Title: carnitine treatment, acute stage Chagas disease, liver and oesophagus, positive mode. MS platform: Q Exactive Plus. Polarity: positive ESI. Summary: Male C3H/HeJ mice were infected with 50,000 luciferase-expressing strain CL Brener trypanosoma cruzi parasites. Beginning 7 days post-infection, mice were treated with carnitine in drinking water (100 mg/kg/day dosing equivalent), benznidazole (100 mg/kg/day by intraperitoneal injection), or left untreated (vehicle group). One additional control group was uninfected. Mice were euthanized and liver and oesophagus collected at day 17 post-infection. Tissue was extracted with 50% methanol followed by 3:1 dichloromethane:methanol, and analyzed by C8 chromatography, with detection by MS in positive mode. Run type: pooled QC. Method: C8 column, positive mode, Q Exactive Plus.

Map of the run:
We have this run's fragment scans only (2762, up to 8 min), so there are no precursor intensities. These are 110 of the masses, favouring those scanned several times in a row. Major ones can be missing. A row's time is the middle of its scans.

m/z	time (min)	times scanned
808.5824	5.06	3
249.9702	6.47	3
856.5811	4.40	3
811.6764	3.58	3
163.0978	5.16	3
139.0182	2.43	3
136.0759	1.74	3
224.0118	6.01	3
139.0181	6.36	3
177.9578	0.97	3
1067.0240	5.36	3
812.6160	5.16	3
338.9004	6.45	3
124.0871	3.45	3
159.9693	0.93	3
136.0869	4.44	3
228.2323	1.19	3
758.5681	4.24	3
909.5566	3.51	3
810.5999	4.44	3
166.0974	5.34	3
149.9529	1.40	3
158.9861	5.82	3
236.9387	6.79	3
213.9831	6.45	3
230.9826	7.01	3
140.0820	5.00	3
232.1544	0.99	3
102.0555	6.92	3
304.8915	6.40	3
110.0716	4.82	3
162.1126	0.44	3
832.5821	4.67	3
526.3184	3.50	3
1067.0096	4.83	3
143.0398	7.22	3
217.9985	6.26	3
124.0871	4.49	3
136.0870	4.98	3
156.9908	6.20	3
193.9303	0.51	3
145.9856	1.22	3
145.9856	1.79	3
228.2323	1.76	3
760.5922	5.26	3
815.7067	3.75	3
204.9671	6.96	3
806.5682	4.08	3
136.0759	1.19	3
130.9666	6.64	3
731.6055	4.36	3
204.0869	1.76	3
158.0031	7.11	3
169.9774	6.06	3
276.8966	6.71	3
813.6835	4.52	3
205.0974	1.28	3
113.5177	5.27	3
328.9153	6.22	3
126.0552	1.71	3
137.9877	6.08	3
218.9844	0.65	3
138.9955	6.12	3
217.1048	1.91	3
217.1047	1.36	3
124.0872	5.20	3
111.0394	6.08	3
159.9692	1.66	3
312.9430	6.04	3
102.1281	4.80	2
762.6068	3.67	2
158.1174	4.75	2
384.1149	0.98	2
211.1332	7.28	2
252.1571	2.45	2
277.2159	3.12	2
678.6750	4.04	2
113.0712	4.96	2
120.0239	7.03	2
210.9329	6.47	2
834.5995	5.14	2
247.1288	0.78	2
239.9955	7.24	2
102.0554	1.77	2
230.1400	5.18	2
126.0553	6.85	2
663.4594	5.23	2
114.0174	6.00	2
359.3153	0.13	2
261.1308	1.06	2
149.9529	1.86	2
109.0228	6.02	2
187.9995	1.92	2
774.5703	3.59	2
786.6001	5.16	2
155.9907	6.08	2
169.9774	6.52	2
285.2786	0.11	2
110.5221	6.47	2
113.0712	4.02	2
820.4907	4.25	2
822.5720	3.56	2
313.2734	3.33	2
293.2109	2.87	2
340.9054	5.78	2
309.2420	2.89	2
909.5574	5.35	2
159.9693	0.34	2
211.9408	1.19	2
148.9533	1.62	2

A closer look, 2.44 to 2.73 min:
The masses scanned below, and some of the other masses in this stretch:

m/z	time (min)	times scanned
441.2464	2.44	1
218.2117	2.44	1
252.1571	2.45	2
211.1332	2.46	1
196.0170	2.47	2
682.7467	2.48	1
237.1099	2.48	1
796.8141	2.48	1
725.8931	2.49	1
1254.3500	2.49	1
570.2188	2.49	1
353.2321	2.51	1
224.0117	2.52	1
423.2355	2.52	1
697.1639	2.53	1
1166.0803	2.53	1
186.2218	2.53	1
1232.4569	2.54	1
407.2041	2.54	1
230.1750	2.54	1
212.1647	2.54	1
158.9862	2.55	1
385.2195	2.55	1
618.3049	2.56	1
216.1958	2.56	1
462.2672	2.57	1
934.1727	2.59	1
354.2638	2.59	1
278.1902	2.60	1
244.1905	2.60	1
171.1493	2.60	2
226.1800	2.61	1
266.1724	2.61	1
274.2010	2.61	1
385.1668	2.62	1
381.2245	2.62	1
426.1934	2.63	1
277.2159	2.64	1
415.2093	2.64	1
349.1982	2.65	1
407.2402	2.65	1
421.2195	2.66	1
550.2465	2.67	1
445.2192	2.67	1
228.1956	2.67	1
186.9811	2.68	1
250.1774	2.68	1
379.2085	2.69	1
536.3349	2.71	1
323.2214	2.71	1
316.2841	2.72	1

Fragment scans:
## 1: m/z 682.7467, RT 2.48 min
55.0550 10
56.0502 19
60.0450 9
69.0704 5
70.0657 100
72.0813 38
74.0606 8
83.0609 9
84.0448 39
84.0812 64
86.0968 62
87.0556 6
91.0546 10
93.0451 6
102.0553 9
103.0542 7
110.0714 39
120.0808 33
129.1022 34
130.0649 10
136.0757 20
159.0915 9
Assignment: Fragments with one fitting formula: 159.0915 C10H11N2+, 130.0649 C9H8N+, 120.0808 C8H10N+, 103.0542 C8H7+, 102.0553 C4H8NO2+, 93.0451 C5H5N2+, 91.0546 C7H7+, 87.0556 C3H7N2O+, 86.0968 C5H12N+, 84.0812 C5H10N+, 84.0448 C4H6NO+, 83.0609 C4H7N2+, 74.0606 C3H8NO+, 72.0813 C4H10N+, 70.0657 C4H8N+, 69.0704 C5H9+, 60.0450 C2H6NO+, 56.0502 C3H6N+, 55.0550 C4H7+. Possible markers: 120.0808 (phenylalanine immonium), 86.0968 (leucine or isoleucine immonium), 84.0812 (lysine or pipecolate immonium).

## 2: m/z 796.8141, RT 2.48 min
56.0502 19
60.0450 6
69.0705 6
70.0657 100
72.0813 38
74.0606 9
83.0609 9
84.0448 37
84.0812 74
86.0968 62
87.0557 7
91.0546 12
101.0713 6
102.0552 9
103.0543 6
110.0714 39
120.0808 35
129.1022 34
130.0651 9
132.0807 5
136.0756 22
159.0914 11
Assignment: Fragments with one fitting formula: 159.0914 C10H11N2+, 130.0651 C9H8N+, 120.0808 C8H10N+, 103.0543 C8H7+, 102.0552 C4H8NO2+, 101.0713 C4H9N2O+, 91.0546 C7H7+, 87.0557 C3H7N2O+, 86.0968 C5H12N+, 84.0812 C5H10N+, 84.0448 C4H6NO+, 83.0609 C4H7N2+, 74.0606 C3H8NO+, 72.0813 C4H10N+, 70.0657 C4H8N+, 69.0705 C5H9+, 60.0450 C2H6NO+, 56.0502 C3H6N+. Possible markers: 120.0808 (phenylalanine immonium), 86.0968 (leucine or isoleucine immonium), 84.0812 (lysine or pipecolate immonium).

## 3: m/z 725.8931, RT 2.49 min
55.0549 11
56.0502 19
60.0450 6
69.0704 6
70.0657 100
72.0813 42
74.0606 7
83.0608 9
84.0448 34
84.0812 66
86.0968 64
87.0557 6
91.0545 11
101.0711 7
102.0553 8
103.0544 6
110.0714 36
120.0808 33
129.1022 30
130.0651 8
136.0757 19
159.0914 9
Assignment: Fragments with one fitting formula: 159.0914 C10H11N2+, 130.0651 C9H8N+, 120.0808 C8H10N+, 103.0544 C8H7+, 102.0553 C4H8NO2+, 101.0711 C4H9N2O+, 91.0545 C7H7+, 87.0557 C3H7N2O+, 86.0968 C5H12N+, 84.0812 C5H10N+, 84.0448 C4H6NO+, 83.0608 C4H7N2+, 74.0606 C3H8NO+, 72.0813 C4H10N+, 70.0657 C4H8N+, 69.0704 C5H9+, 60.0450 C2H6NO+, 56.0502 C3H6N+, 55.0549 C4H7+. Possible markers: 120.0808 (phenylalanine immonium), 86.0968 (leucine or isoleucine immonium), 84.0812 (lysine or pipecolate immonium).

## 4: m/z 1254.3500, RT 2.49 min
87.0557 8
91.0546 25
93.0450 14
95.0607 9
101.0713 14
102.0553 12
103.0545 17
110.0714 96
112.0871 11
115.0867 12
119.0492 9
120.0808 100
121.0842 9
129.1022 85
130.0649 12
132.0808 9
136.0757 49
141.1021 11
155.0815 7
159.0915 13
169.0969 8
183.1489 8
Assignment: Likely CSCCC(NC(=O)C(Cc1c[nH]c2ccccc12)NC(=O)CNC(=O)C(Cc1ccc(OS(=O)(=O)O)cc1)NC(=O)C(Cc1ccc(OS(=O)(=O)O)cc1)NC(=O)C(N)CC(N)=O)C(=O)NC(CC(=O)O)C(=O)NC(Cc1ccccc1)C(N)=O or a close isomer (C53H63N11O19S3, [M+H]+).
Annotated peaks:
87.0557: C3H7N2O+
91.0546: C7H7+
93.0450: C5H5N2+
95.0607: C5H7N2+
101.0713: C4H9N2O+
102.0553: C4H8NO2+
103.0545: C8H7+
110.0714: C5H8N3+
112.0871: C5H10N3+
115.0867: C5H11N2O+
119.0492: C8H7O+
120.0808: C8H10N+
129.1022: C6H13N2O+
130.0649: C9H8N+
132.0808: C9H10N+
136.0757: C8H10NO+
141.1021: C7H13N2O+
155.0815: C7H11N2O2+
159.0915: C10H11N2+
169.0969: C8H13N2O2+
183.1489: C10H19N2O+

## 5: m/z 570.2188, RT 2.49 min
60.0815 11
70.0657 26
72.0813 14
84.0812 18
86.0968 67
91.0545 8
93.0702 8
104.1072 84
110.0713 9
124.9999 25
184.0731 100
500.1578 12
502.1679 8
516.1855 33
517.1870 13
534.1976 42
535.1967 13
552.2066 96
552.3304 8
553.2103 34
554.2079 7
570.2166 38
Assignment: Tentative formulas, best first: C26H36NO13+, score 0.82. Under C26H36NO13+: fragment formulas: 552.2066 C26H34NO12+, 534.1976 C26H32NO11+, 500.1578 C25H26NO10+, 104.1072 C5H14NO+, 93.0702 C7H9+, 91.0545 C7H7+, 86.0968 C5H12N+, 84.0812 C5H10N+, 72.0813 C4H10N+, 70.0657 C4H8N+, 60.0815 C3H10N+. Losses from the precursor: 2 H2O to 534.1976.

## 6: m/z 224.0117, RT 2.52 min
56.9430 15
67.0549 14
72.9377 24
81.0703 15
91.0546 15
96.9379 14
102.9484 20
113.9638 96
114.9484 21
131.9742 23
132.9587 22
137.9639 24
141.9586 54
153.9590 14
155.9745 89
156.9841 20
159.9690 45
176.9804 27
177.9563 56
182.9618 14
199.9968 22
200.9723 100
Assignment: Reads as inorganic or metal-containing ion.

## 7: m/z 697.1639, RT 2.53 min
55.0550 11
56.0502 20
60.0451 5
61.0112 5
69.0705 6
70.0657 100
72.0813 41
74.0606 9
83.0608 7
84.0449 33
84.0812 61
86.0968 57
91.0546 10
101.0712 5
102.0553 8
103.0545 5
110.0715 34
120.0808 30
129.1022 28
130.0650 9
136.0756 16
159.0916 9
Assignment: Tentative formulas, best first: C19H33N6O22+, score 0.13. Fragments with one fitting formula: 159.0916 C10H11N2+, 130.0650 C9H8N+, 120.0808 C8H10N+, 103.0545 C8H7+, 102.0553 C4H8NO2+, 101.0712 C4H9N2O+, 91.0546 C7H7+, 86.0968 C5H12N+, 84.0812 C5H10N+, 84.0449 C4H6NO+, 83.0608 C4H7N2+, 74.0606 C3H8NO+, 72.0813 C4H10N+, 70.0657 C4H8N+, 69.0705 C5H9+, 60.0451 C2H6NO+, 56.0502 C3H6N+, 55.0550 C4H7+. Possible markers: 120.0808 (phenylalanine immonium), 86.0968 (leucine or isoleucine immonium), 84.0812 (lysine or pipecolate immonium).

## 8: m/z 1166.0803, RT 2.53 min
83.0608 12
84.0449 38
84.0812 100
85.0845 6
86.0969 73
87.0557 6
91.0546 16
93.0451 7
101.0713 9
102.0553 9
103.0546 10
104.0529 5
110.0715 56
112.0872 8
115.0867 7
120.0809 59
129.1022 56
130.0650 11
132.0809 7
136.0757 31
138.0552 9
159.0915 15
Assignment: Fragments with one fitting formula: 159.0915 C10H11N2+, 132.0809 C9H10N+, 130.0650 C9H8N+, 120.0809 C8H10N+, 115.0867 C5H11N2O+, 103.0546 C8H7+, 102.0553 C4H8NO2+, 101.0713 C4H9N2O+, 93.0451 C5H5N2+, 91.0546 C7H7+, 87.0557 C3H7N2O+, 86.0969 C5H12N+, 84.0812 C5H10N+, 84.0449 C4H6NO+, 83.0608 C4H7N2+. Possible markers: 120.0809 (phenylalanine immonium), 91.0546 (benzyl or tropylium), 86.0969 (leucine or isoleucine immonium).

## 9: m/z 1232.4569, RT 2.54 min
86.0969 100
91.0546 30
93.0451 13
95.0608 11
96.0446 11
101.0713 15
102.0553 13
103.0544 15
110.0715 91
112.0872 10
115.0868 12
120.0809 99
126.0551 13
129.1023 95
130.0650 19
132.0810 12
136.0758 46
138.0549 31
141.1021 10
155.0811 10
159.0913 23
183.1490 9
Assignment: Fragments with one fitting formula: 159.0913 C10H11N2+, 132.0810 C9H10N+, 130.0650 C9H8N+, 120.0809 C8H10N+, 115.0868 C5H11N2O+, 103.0544 C8H7+, 102.0553 C4H8NO2+, 101.0713 C4H9N2O+, 95.0608 C5H7N2+, 93.0451 C5H5N2+, 91.0546 C7H7+, 86.0969 C5H12N+. Possible markers: 159.0913 (tryptophan immonium), 130.0650 (indole methylene), 120.0809 (phenylalanine immonium).

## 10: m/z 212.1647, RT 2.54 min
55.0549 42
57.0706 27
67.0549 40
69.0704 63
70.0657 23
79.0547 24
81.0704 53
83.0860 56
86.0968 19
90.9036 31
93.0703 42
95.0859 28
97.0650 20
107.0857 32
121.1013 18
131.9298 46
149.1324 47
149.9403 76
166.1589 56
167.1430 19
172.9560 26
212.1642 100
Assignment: Composition C12H22NO2+; not identified further.
Annotated peaks:
55.0549: C4H7+ loss of C8H15NO2
57.0706: C4H9+ loss of C8H13NO2
67.0549: C5H7+ loss of C7H15NO2
69.0704: C5H9+ loss of C7H13NO2
70.0657: C4H8N+ loss of C8H14O2
79.0547: C6H7+ loss of C6H15NO2
81.0704: C6H9+ loss of C6H13NO2
83.0860: C6H11+ loss of C6H11NO2
86.0968: C5H12N+ loss of C7H10O2
93.0703: C7H9+ loss of C5H13NO2
95.0859: C7H11+ loss of C5H11NO2
97.0650: C6H9O+ loss of C6H13NO
107.0857: C8H11+ loss of C4H11NO2
121.1013: C9H13+ loss of C3H9NO2
149.1324: C11H17+ loss of CH5NO2
166.1589: C11H20N+ loss of CH2O2
167.1430: C11H19O+ loss of CH3NO
212.1642: precursor

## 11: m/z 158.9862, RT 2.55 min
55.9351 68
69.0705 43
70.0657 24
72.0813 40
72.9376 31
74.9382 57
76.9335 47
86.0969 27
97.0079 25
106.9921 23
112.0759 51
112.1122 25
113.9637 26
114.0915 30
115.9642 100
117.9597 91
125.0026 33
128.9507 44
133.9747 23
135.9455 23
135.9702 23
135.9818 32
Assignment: Reads as inorganic or metal-containing ion.

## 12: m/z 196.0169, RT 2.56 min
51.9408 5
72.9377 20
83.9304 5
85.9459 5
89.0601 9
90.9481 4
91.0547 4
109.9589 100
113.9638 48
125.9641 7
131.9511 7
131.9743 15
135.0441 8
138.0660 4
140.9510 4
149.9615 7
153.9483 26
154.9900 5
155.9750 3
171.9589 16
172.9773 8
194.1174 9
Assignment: Reads as inorganic or metal-containing ion.

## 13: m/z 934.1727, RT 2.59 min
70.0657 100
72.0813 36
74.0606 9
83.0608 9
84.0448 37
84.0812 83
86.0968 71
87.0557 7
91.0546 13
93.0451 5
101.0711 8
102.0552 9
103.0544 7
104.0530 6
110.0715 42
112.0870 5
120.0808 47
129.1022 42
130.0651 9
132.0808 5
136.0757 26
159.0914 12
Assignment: Fragments with one fitting formula: 159.0914 C10H11N2+, 132.0808 C9H10N+, 130.0651 C9H8N+, 120.0808 C8H10N+, 103.0544 C8H7+, 102.0552 C4H8NO2+, 101.0711 C4H9N2O+, 91.0546 C7H7+, 87.0557 C3H7N2O+, 86.0968 C5H12N+, 84.0812 C5H10N+, 84.0448 C4H6NO+, 83.0608 C4H7N2+, 74.0606 C3H8NO+, 72.0813 C4H10N+, 70.0657 C4H8N+. Possible markers: 120.0808 (phenylalanine immonium), 86.0968 (leucine or isoleucine immonium), 84.0812 (lysine or pipecolate immonium).

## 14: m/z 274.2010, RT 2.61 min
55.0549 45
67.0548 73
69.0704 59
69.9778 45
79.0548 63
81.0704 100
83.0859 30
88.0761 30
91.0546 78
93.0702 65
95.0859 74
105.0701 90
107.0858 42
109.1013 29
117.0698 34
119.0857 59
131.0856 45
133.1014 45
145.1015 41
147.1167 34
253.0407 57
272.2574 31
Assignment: C14H28NO4+; most likely C14H27NO4 as [M+H]+. No structure assigned.
Annotated peaks:
55.0549: C4H7+
67.0548: C5H7+
69.0704: C5H9+
79.0548: C6H7+
81.0704: C6H9+ loss of C8H19NO4
83.0859: C6H11+ loss of C8H17NO4
88.0761: C4H10NO+ loss of C10H18O3
91.0546: C7H7+
93.0702: C7H9+
95.0859: C7H11+ loss of C7H17NO4
105.0701: C8H9+
107.0858: C8H11+
109.1013: C8H13+ loss of C6H15NO4
117.0698: C9H9+
119.0857: C9H11+
131.0856: C10H11+
133.1014: C10H13+
145.1015: C11H13+
147.1167: C11H15+

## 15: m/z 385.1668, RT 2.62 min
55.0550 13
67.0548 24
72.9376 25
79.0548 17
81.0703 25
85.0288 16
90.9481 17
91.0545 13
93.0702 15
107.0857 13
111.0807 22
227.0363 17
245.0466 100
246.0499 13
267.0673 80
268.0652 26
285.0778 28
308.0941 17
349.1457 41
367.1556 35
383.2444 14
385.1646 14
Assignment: Probably not a sample metabolite as such: iron adduct ion, FeC18H33O5+.

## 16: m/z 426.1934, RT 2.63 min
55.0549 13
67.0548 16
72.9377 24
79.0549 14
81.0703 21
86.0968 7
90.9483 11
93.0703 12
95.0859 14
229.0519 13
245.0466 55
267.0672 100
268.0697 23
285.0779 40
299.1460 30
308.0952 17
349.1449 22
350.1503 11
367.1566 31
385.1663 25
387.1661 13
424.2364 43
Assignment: Fragments with one fitting formula: 95.0859 C7H11+, 93.0703 C7H9+, 86.0968 C5H12N+, 81.0703 C6H9+, 79.0549 C6H7+, 67.0548 C5H7+, 55.0549 C4H7+.

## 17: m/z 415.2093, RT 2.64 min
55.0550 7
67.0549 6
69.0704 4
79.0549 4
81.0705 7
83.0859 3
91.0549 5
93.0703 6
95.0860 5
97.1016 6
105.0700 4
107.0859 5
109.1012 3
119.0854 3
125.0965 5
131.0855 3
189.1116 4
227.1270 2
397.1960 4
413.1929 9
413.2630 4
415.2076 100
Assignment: Tentative formulas, best first: C19H31N2O8+, score 0.11. Fragments with one fitting formula: 131.0855 C10H11+, 119.0854 C9H11+, 109.1012 C8H13+, 107.0859 C8H11+, 105.0700 C8H9+, 97.1016 C7H13+, 95.0860 C7H11+, 93.0703 C7H9+, 91.0549 C7H7+, 83.0859 C6H11+, 81.0705 C6H9+, 79.0549 C6H7+, 69.0704 C5H9+, 67.0549 C5H7+, 55.0550 C4H7+. Possible markers: 91.0549 (benzyl or tropylium).

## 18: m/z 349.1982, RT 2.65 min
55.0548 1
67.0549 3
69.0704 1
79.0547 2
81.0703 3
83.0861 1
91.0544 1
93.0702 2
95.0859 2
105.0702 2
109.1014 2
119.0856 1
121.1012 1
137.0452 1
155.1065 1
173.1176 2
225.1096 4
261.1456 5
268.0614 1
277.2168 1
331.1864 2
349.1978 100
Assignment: Tentative composition C18H30NaO5+. This spectrum alone may not be enough to confirm it.
Annotated peaks:
55.0548: C4H7+
67.0549: C5H7+
69.0704: C5H9+
79.0547: C6H7+
81.0703: C6H9+
83.0861: C6H11+
91.0544: C7H7+
93.0702: C7H9+
95.0859: C7H11+
105.0702: C8H9+
109.1014: C8H13+
119.0856: C9H11+
121.1012: C9H13+
137.0452: C4H9O5+
155.1065: C9H15O2+ loss of C9H15NaO3
173.1176: C9H17O3+ loss of C9H13NaO2
225.1096: C10H18NaO4+ loss of C8H12O
261.1456: C14H22NaO3+ loss of C4H8O2
349.1978: precursor

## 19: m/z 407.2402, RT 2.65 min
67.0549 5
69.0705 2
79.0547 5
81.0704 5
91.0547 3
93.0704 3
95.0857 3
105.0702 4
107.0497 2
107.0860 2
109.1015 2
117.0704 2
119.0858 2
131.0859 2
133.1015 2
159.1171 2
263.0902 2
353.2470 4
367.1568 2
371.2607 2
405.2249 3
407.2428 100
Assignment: C21H36NaO6+; most likely C21H36O6 as [M+Na]+. No structure assigned.
Annotated peaks:
67.0549: C5H7+
69.0705: C5H9+
79.0547: C6H7+
81.0704: C6H9+
91.0547: C7H7+
93.0704: C7H9+
95.0857: C7H11+
105.0702: C8H9+
107.0497: C7H7O+
107.0860: C8H11+
109.1015: C8H13+
117.0704: C9H9+
119.0858: C9H11+
131.0859: C10H11+
133.1015: C10H13+
159.1171: C12H15+
263.0902: C12H16NaO5+ loss of C9H20O
407.2428: precursor

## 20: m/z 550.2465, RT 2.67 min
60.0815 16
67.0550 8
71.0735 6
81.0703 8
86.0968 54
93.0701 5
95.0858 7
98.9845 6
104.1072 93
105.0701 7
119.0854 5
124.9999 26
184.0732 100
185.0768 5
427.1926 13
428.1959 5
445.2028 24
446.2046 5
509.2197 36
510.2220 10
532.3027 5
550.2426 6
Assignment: Tentative formulas, best first: C22H41NNaO13+, score 0.14. Fragments with one fitting formula: 119.0854 C9H11+, 105.0701 C8H9+, 104.1072 C5H14NO+, 95.0858 C7H11+, 86.0968 C5H12N+, 81.0703 C6H9+, 67.0550 C5H7+, 60.0815 C3H10N+. Possible markers: 104.1072 (choline).

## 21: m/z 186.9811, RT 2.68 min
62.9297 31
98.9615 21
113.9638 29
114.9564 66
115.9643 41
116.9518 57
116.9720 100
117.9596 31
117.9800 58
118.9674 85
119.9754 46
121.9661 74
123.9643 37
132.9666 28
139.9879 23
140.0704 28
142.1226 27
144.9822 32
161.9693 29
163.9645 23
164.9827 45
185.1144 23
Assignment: Reads as inorganic or metal-containing ion.

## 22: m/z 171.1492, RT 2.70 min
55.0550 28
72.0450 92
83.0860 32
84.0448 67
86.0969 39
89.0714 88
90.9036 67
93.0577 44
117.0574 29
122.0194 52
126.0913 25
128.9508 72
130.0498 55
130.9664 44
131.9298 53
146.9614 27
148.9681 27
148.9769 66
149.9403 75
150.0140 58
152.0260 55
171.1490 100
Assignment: C9H19N2O+; most likely C9H18N2O as [M+H]+. No structure assigned. Much of the strong signal is not assigned to this ion.

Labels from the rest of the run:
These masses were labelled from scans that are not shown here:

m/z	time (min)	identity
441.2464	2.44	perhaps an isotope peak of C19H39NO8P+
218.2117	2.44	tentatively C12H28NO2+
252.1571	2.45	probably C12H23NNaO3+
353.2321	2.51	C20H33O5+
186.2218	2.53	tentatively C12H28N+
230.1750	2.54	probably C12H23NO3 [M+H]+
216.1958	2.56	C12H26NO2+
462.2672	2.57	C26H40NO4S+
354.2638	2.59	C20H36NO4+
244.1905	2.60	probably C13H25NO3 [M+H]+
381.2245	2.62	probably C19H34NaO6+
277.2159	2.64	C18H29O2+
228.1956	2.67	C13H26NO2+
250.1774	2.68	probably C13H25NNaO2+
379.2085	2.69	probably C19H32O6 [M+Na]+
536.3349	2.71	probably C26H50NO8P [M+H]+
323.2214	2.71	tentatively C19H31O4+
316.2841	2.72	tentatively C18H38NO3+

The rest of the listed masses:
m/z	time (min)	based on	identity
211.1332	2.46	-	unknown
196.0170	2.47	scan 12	probably an inorganic or metal-containing ion
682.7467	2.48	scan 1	unknown
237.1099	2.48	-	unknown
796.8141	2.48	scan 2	unknown
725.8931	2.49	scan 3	unknown
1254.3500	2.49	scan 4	likely CSCCC(NC(=O)C(Cc1c[nH]c2ccccc12)NC(=O)CNC(=O)C(Cc1ccc(OS(=O)(=O)O)cc1)NC(=O)C(Cc1ccc(OS(=O)(=O)O)cc1)NC(=O)C(N)CC(N)=O)C(=O)NC(CC(=O)O)C(=O)NC(Cc1ccccc1)C(N)=O or an isomer, C53H63N11O19S3 [M+H]+
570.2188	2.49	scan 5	unknown
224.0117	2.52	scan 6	probably an inorganic or metal-containing ion
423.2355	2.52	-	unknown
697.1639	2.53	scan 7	unknown
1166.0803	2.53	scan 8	unknown
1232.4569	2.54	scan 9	unknown
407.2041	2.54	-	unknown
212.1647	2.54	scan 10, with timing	probably [M+H-H2O]+ of the molecule that gives 230.1750 (C12H23NO3)
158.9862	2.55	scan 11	probably an inorganic or metal-containing ion
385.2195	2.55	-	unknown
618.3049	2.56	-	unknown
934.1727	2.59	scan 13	unknown
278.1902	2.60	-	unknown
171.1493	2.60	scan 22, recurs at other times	probably C9H18N2O [M+H]+ (the spectrum may be mixed) (perhaps background, or a peak's tail)
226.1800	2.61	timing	probably [M+H-H2O]+ of the molecule that gives 244.1905 (C13H25NO3)
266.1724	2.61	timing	probably [M+Na]+ of the molecule that gives 244.1905 (C13H25NO3)
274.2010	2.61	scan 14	probably C14H27NO4 [M+H]+
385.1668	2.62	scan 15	probably an iron adduct ion
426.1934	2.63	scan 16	unknown
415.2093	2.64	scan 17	unknown
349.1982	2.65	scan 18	tentatively C18H30NaO5+
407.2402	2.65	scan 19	probably C21H36O6 [M+Na]+
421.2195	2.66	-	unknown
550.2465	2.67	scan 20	unknown
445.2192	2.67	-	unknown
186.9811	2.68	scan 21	probably an inorganic or metal-containing ion

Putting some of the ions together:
- At 2.54 min, 2 masses probably come from one molecule, C12H23NO3: 230.1750 [M+H]+ and 212.1647 [M+H-H2O]+.
- At 2.60 min, 3 masses probably come from one molecule, C13H25NO3: 244.1905 [M+H]+, 266.1724 [M+Na]+ and 226.1800 [M+H-H2O]+.